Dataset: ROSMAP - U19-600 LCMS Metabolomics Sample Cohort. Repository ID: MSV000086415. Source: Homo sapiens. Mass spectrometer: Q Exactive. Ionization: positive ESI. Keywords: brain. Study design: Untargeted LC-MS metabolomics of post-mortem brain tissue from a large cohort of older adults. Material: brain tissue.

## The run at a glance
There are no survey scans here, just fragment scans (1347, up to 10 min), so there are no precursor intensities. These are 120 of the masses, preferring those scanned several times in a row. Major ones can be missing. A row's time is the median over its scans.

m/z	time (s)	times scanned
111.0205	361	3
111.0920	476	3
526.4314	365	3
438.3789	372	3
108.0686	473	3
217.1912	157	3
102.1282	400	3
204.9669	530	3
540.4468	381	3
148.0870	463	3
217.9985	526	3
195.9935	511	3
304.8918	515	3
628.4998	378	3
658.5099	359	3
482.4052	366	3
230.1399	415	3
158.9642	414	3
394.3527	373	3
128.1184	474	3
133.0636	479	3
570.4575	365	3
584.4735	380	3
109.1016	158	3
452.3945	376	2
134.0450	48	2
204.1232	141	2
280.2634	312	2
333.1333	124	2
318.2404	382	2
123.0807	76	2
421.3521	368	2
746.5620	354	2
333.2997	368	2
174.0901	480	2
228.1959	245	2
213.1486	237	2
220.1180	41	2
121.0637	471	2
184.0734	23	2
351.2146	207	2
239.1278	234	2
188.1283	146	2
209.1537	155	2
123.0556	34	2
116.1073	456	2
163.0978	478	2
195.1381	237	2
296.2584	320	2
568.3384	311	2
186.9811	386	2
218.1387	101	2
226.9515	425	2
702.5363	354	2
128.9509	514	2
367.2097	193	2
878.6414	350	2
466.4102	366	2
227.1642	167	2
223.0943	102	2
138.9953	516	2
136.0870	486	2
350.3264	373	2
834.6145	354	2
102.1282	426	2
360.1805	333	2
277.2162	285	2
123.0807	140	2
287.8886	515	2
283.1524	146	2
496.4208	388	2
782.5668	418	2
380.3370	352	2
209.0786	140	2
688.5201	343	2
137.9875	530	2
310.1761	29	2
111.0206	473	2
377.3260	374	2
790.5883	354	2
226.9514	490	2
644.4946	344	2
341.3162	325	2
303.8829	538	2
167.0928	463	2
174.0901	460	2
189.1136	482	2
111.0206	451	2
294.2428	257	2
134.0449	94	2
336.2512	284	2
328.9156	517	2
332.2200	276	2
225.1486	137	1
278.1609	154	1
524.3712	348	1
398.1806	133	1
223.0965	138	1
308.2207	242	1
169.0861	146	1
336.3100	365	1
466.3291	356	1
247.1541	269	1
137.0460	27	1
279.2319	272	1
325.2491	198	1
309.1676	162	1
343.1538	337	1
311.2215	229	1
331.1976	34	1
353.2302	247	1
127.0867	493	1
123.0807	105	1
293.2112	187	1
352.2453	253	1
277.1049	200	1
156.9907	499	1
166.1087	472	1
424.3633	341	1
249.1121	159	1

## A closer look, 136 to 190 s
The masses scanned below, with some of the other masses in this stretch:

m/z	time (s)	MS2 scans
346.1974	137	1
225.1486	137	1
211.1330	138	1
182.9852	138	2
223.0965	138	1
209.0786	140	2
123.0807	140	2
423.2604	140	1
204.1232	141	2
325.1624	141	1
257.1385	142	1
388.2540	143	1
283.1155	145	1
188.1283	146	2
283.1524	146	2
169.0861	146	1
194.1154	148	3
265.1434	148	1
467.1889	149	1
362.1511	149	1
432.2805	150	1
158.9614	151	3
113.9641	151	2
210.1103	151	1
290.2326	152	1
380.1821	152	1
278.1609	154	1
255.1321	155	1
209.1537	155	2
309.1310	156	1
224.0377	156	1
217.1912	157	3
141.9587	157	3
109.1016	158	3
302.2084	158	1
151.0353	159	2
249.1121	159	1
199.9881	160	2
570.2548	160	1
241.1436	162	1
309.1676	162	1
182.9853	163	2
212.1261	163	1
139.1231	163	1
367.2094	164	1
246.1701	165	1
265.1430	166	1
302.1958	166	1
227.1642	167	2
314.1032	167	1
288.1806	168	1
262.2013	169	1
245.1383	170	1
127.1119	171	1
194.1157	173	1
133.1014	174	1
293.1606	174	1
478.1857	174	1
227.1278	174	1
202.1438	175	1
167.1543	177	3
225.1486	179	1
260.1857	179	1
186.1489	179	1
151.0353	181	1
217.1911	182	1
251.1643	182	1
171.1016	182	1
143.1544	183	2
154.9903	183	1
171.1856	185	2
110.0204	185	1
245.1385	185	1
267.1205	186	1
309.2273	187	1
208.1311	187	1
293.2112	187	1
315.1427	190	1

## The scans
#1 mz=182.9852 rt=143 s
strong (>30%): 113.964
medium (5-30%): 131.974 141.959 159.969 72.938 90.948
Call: Likely inorganic or metal-containing ion.

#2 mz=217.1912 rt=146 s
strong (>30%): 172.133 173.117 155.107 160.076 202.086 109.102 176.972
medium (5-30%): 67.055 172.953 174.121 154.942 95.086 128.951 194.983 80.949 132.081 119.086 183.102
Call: Ion formula probably C11H25N2O2+. This ion alone may not settle the call. Some main peaks are unassigned, so the spectrum may be mixed.

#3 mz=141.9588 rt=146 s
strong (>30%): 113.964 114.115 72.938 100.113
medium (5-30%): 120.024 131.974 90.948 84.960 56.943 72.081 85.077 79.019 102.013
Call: Likely inorganic or metal-containing ion.

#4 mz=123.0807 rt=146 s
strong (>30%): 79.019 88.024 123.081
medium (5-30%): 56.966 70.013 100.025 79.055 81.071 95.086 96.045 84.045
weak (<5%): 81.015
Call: C8H11O+; most likely C8H10O as [M+H]+. No structure assigned.

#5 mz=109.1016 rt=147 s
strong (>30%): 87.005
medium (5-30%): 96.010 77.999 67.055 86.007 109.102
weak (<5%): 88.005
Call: Ion formula C8H13+; adduct and structure open. A better scan would help confirm this. Some main peaks are unassigned, so the spectrum may be mixed.

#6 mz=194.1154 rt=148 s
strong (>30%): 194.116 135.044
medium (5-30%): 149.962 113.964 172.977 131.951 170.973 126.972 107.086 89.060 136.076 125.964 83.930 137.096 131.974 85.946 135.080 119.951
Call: Likely inorganic or metal-containing ion. A better scan would help confirm this.

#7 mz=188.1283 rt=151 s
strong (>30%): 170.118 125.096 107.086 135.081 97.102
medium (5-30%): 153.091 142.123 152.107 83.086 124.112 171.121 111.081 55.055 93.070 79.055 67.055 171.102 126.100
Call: Tentatively 9-amino-9-oxononanoic acid, NC(=O)CCCCCCCC(=O)O (C9H17NO3, [M+H]+). Likely class: Fatty Acyls.
Structure candidates for C9H17NO3 [M+H]+, most likely first: 9-amino-9-oxononanoic acid, NC(=O)CCCCCCCC(=O)O (51%); 8-amino-7-oxononanoic acid, CC(N)C(=O)CCCCCC(=O)O (7%); 8-amino-2-methyl-8-oxooctanoic acid, CC(CCCCCC(N)=O)C(=O)O (5%); something else (37%)
Fragment ions: 171.102 C9H15O3+; 170.118 C9H16NO2+; 153.091 C9H13O2+; 152.107 C9H14NO+; 142.123 C8H16NO+; 135.081 C9H11O+; 125.096 C8H13O+; 124.112 C8H14N+; 111.081 C7H11O+; 107.086 C8H11+; 97.102 C7H13+; 93.070 C7H9+; 83.086 C6H11+; 79.055 C6H7+; 67.055 C5H7+; 55.055 C4H7+

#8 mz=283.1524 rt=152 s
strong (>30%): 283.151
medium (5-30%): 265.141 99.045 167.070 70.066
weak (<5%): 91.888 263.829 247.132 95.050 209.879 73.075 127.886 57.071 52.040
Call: Precursor loses 2 H2O to 247.132. Small ions: 99.045 C5H7O2+, 95.050 C6H7O+. No formula scored well. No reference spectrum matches.

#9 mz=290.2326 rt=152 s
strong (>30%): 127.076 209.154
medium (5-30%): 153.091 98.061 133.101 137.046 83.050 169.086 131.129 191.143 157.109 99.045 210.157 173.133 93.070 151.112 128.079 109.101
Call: Ion formula probably C15H32NO4+.
Fragment ions: 209.154 C13H21O2+; 191.143 C13H19O+; 173.133 C13H17+; 153.091 C9H13O2+; 151.112 C10H15O+; 133.101 C10H13+; 127.076 C7H11O2+; 109.101 C8H13+; 99.045 C5H7O2+; 93.070 C7H9+; 83.050 C5H7O+

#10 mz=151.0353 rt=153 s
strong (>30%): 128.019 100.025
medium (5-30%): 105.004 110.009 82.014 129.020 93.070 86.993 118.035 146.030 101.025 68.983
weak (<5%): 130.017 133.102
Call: Reads as magnesium adduct ion (MgC5H7N2O2+).

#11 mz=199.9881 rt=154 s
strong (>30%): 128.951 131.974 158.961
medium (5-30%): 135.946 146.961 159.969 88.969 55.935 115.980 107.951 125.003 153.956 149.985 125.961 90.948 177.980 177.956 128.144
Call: Likely inorganic or metal-containing ion.

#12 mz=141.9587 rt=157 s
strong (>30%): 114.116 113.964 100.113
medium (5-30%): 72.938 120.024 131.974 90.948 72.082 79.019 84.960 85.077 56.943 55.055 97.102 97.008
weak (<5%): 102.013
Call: Likely inorganic or metal-containing ion.

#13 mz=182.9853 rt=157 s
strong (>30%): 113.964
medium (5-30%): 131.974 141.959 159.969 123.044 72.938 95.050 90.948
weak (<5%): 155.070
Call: Likely inorganic or metal-containing ion.

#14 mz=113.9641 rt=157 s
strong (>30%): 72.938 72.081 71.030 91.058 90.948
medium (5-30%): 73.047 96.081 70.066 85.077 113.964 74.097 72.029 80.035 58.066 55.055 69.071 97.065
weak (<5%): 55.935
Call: Reads as iron adduct ion (FeC2H4NO+). A better scan would help confirm this.

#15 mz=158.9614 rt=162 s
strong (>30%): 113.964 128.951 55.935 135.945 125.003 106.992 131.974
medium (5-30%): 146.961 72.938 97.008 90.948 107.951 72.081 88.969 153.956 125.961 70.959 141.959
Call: Likely salt cluster ion.

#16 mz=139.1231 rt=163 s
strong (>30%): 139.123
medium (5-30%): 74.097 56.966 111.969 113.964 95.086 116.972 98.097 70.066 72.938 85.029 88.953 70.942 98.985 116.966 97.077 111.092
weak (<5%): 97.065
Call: Ion formula probably C8H15N2+. The call may need more than this one scan.

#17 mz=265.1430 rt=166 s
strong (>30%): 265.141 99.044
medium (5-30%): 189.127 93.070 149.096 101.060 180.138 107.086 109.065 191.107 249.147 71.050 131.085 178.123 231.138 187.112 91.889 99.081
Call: Small ions: 131.085 C10H11+, 109.065 C7H9O+, 107.086 C8H11+, 101.060 C5H9O2+, 99.081 C6H11O+, 99.044 C5H7O2+, 93.070 C7H9+. Formula candidates: C15H21O4+, score 0.33. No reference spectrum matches.

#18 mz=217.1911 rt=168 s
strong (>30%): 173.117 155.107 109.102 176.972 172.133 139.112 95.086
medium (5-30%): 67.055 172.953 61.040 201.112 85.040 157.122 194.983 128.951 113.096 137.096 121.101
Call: Ion formula probably C11H25N2O2+. This ion alone may not settle the call.

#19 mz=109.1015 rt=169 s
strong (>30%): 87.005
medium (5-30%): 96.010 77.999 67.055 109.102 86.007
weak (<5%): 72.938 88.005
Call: Ion formula C8H13+; adduct and structure open. A better scan would help confirm this. Some main peaks are unassigned, so the spectrum may be mixed.

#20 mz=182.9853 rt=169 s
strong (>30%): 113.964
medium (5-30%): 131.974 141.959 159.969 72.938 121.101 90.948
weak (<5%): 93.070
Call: Likely inorganic or metal-containing ion.

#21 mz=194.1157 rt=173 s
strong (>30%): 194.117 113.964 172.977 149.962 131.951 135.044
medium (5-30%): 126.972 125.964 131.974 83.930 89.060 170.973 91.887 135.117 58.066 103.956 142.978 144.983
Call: Ion formula probably C9H17NNaO2+. This ion alone may not settle the call. Some main peaks are unassigned, so the spectrum may be mixed.

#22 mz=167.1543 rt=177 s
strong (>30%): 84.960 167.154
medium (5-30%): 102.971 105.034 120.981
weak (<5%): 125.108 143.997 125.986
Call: Ion formula probably C10H19N2+. The call may need more than this one scan. Some main peaks are unassigned, so the spectrum may be mixed.

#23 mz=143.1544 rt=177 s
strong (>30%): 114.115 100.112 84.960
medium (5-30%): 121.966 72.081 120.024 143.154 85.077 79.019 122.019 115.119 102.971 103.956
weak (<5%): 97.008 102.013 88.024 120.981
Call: C8H19N2+; most likely C8H18N2 as [M+H]+. No structure assigned.
Fragment ions: 143.154 precursor; 100.112 C6H14N+; 85.077 C4H9N2+; 72.081 C4H10N+

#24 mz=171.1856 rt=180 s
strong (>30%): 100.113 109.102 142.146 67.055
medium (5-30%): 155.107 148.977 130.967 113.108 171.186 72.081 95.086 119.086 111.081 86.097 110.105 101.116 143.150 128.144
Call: C10H23N2+; most likely C10H22N2 as [M+H]+. No structure assigned.
Fragment ions: 171.186 precursor; 128.144 C8H18N+; 113.108 C6H13N2+; 100.113 C6H14N+; 86.097 C5H12N+; 72.081 C4H10N+; 67.055 C5H7+

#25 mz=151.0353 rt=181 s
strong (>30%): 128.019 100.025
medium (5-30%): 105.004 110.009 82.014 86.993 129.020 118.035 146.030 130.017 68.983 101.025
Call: Reads as magnesium adduct ion (MgC5H7N2O2+).

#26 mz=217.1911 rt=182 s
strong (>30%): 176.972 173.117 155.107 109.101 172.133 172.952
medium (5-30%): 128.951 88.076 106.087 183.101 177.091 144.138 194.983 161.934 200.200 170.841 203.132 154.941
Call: Ion formula probably C11H25N2O2+. This ion alone may not settle the call. Some main peaks are unassigned, so the spectrum may be mixed.

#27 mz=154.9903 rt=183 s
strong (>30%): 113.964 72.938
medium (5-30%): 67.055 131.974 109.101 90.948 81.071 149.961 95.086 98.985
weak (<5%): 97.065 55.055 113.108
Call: Reads as iron adduct ion (FeC4H7N2O+).

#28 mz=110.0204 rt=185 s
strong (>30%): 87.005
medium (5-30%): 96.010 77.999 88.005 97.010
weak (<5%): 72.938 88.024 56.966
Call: Likely inorganic or metal-containing ion. A better scan would help confirm this.

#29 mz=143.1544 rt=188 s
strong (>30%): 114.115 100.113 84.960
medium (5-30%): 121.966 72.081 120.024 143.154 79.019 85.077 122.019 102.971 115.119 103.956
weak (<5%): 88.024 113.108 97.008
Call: C8H19N2+; most likely C8H18N2 as [M+H]+. No structure assigned.
Fragment ions: 143.154 precursor; 113.108 C6H13N2+; 100.113 C6H14N+; 85.077 C4H9N2+; 72.081 C4H10N+

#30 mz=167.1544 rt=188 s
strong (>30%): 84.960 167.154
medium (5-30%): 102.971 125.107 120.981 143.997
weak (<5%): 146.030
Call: Ion formula probably C10H19N2+. The call may need more than this one scan. Some main peaks are unassigned, so the spectrum may be mixed.

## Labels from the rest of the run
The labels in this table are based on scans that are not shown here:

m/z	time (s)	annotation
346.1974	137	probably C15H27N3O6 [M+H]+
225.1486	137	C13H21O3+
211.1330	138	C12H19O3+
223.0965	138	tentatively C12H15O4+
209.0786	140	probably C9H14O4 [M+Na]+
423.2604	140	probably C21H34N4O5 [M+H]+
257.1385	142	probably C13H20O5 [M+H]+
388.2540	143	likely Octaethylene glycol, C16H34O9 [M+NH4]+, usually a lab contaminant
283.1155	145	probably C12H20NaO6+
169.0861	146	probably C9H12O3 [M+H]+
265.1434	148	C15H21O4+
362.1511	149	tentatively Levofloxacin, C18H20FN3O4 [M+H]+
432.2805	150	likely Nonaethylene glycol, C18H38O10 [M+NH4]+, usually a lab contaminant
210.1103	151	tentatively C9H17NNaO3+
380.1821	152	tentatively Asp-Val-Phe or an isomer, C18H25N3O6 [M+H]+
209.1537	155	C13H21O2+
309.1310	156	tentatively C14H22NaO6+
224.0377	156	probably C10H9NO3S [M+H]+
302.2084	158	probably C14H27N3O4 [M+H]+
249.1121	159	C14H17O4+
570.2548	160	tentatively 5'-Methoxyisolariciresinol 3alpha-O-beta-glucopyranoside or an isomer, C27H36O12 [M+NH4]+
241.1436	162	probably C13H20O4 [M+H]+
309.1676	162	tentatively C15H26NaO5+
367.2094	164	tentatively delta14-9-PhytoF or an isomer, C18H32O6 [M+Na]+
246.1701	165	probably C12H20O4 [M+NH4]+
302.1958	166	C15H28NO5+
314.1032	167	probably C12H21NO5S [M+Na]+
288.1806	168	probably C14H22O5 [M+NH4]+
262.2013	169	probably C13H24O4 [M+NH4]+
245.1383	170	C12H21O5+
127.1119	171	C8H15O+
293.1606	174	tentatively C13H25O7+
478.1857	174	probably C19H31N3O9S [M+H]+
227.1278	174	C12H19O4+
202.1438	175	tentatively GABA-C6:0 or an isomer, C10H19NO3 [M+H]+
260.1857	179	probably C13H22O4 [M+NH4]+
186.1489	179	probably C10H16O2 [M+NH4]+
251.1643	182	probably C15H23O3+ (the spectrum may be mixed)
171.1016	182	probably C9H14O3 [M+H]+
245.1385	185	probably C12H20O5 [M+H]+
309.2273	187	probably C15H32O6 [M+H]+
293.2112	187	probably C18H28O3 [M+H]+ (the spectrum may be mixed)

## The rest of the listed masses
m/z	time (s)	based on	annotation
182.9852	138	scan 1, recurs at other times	probably an inorganic or metal-containing ion (perhaps background, or a peak's tail)
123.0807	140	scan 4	probably C8H10O [M+H]+
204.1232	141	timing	probably [M+NH4]+ of the molecule that gives 209.0786 (C9H14O4)
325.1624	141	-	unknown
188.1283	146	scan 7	tentatively 9-amino-9-oxononanoic acid, C9H17NO3 [M+H]+
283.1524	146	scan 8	unknown
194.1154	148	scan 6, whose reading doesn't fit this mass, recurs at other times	unknown (perhaps background, or a peak's tail)
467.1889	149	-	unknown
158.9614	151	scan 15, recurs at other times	probably a salt cluster ion (perhaps background, or a peak's tail)
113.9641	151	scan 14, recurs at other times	probably an iron adduct ion (perhaps background, or a peak's tail)
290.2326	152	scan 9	tentatively C15H32NO4+
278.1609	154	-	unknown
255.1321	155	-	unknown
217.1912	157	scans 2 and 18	tentatively C11H25N2O2+ (the spectrum may be mixed)
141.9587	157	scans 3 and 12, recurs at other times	probably an inorganic or metal-containing ion (perhaps background, or a peak's tail)
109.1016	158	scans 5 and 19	probably C8H13+ (the spectrum may be mixed)
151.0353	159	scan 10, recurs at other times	probably a magnesium adduct ion (perhaps background, or a peak's tail)
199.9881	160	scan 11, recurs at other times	probably an inorganic or metal-containing ion (perhaps background, or a peak's tail)
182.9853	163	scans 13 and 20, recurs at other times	probably an inorganic or metal-containing ion (perhaps background, or a peak's tail)
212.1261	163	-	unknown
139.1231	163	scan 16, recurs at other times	tentatively C8H15N2+ (perhaps background, or a peak's tail)
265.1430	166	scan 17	unknown
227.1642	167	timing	probably [M+H-H2O]+ of the molecule that gives 262.2013 (C13H24O4)
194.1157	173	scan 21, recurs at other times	tentatively C9H17NNaO2+ (the spectrum may be mixed) (perhaps background, or a peak's tail)
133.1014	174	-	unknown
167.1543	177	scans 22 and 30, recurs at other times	tentatively C10H19N2+ (the spectrum may be mixed) (perhaps background, or a peak's tail)
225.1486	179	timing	probably [M+H-H2O]+ of the molecule that gives 260.1857 (C13H22O4)
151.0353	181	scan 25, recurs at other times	probably a magnesium adduct ion (perhaps background, or a peak's tail)
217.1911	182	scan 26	tentatively C11H25N2O2+ (the spectrum may be mixed)
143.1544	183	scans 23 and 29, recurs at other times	probably C8H18N2 [M+H]+ (perhaps background, or a peak's tail)
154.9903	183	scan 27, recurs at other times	probably an iron adduct ion (perhaps background, or a peak's tail)
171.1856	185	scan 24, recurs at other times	probably C10H22N2 [M+H]+ (perhaps background, or a peak's tail)
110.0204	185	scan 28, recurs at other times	probably an inorganic or metal-containing ion (perhaps background, or a peak's tail)
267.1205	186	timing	probably [M+Na]+ of the molecule that gives 245.1385 (C12H20O5)
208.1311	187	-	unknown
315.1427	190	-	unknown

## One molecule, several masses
- At 140 s, 2 masses probably come from one molecule, C9H14O4: 209.0786 [M+Na]+ and 204.1232 [M+NH4]+.
- At 169 s, 2 masses probably come from one molecule, C13H24O4: 262.2013 [M+NH4]+ and 227.1642 [M+H-H2O]+.
- At 179 s, 2 masses probably come from one molecule, C13H22O4: 260.1857 [M+NH4]+ and 225.1486 [M+H-H2O]+.
- At 185 s, 2 masses probably come from one molecule, C12H20O5: 245.1385 [M+H]+ and 267.1205 [M+Na]+.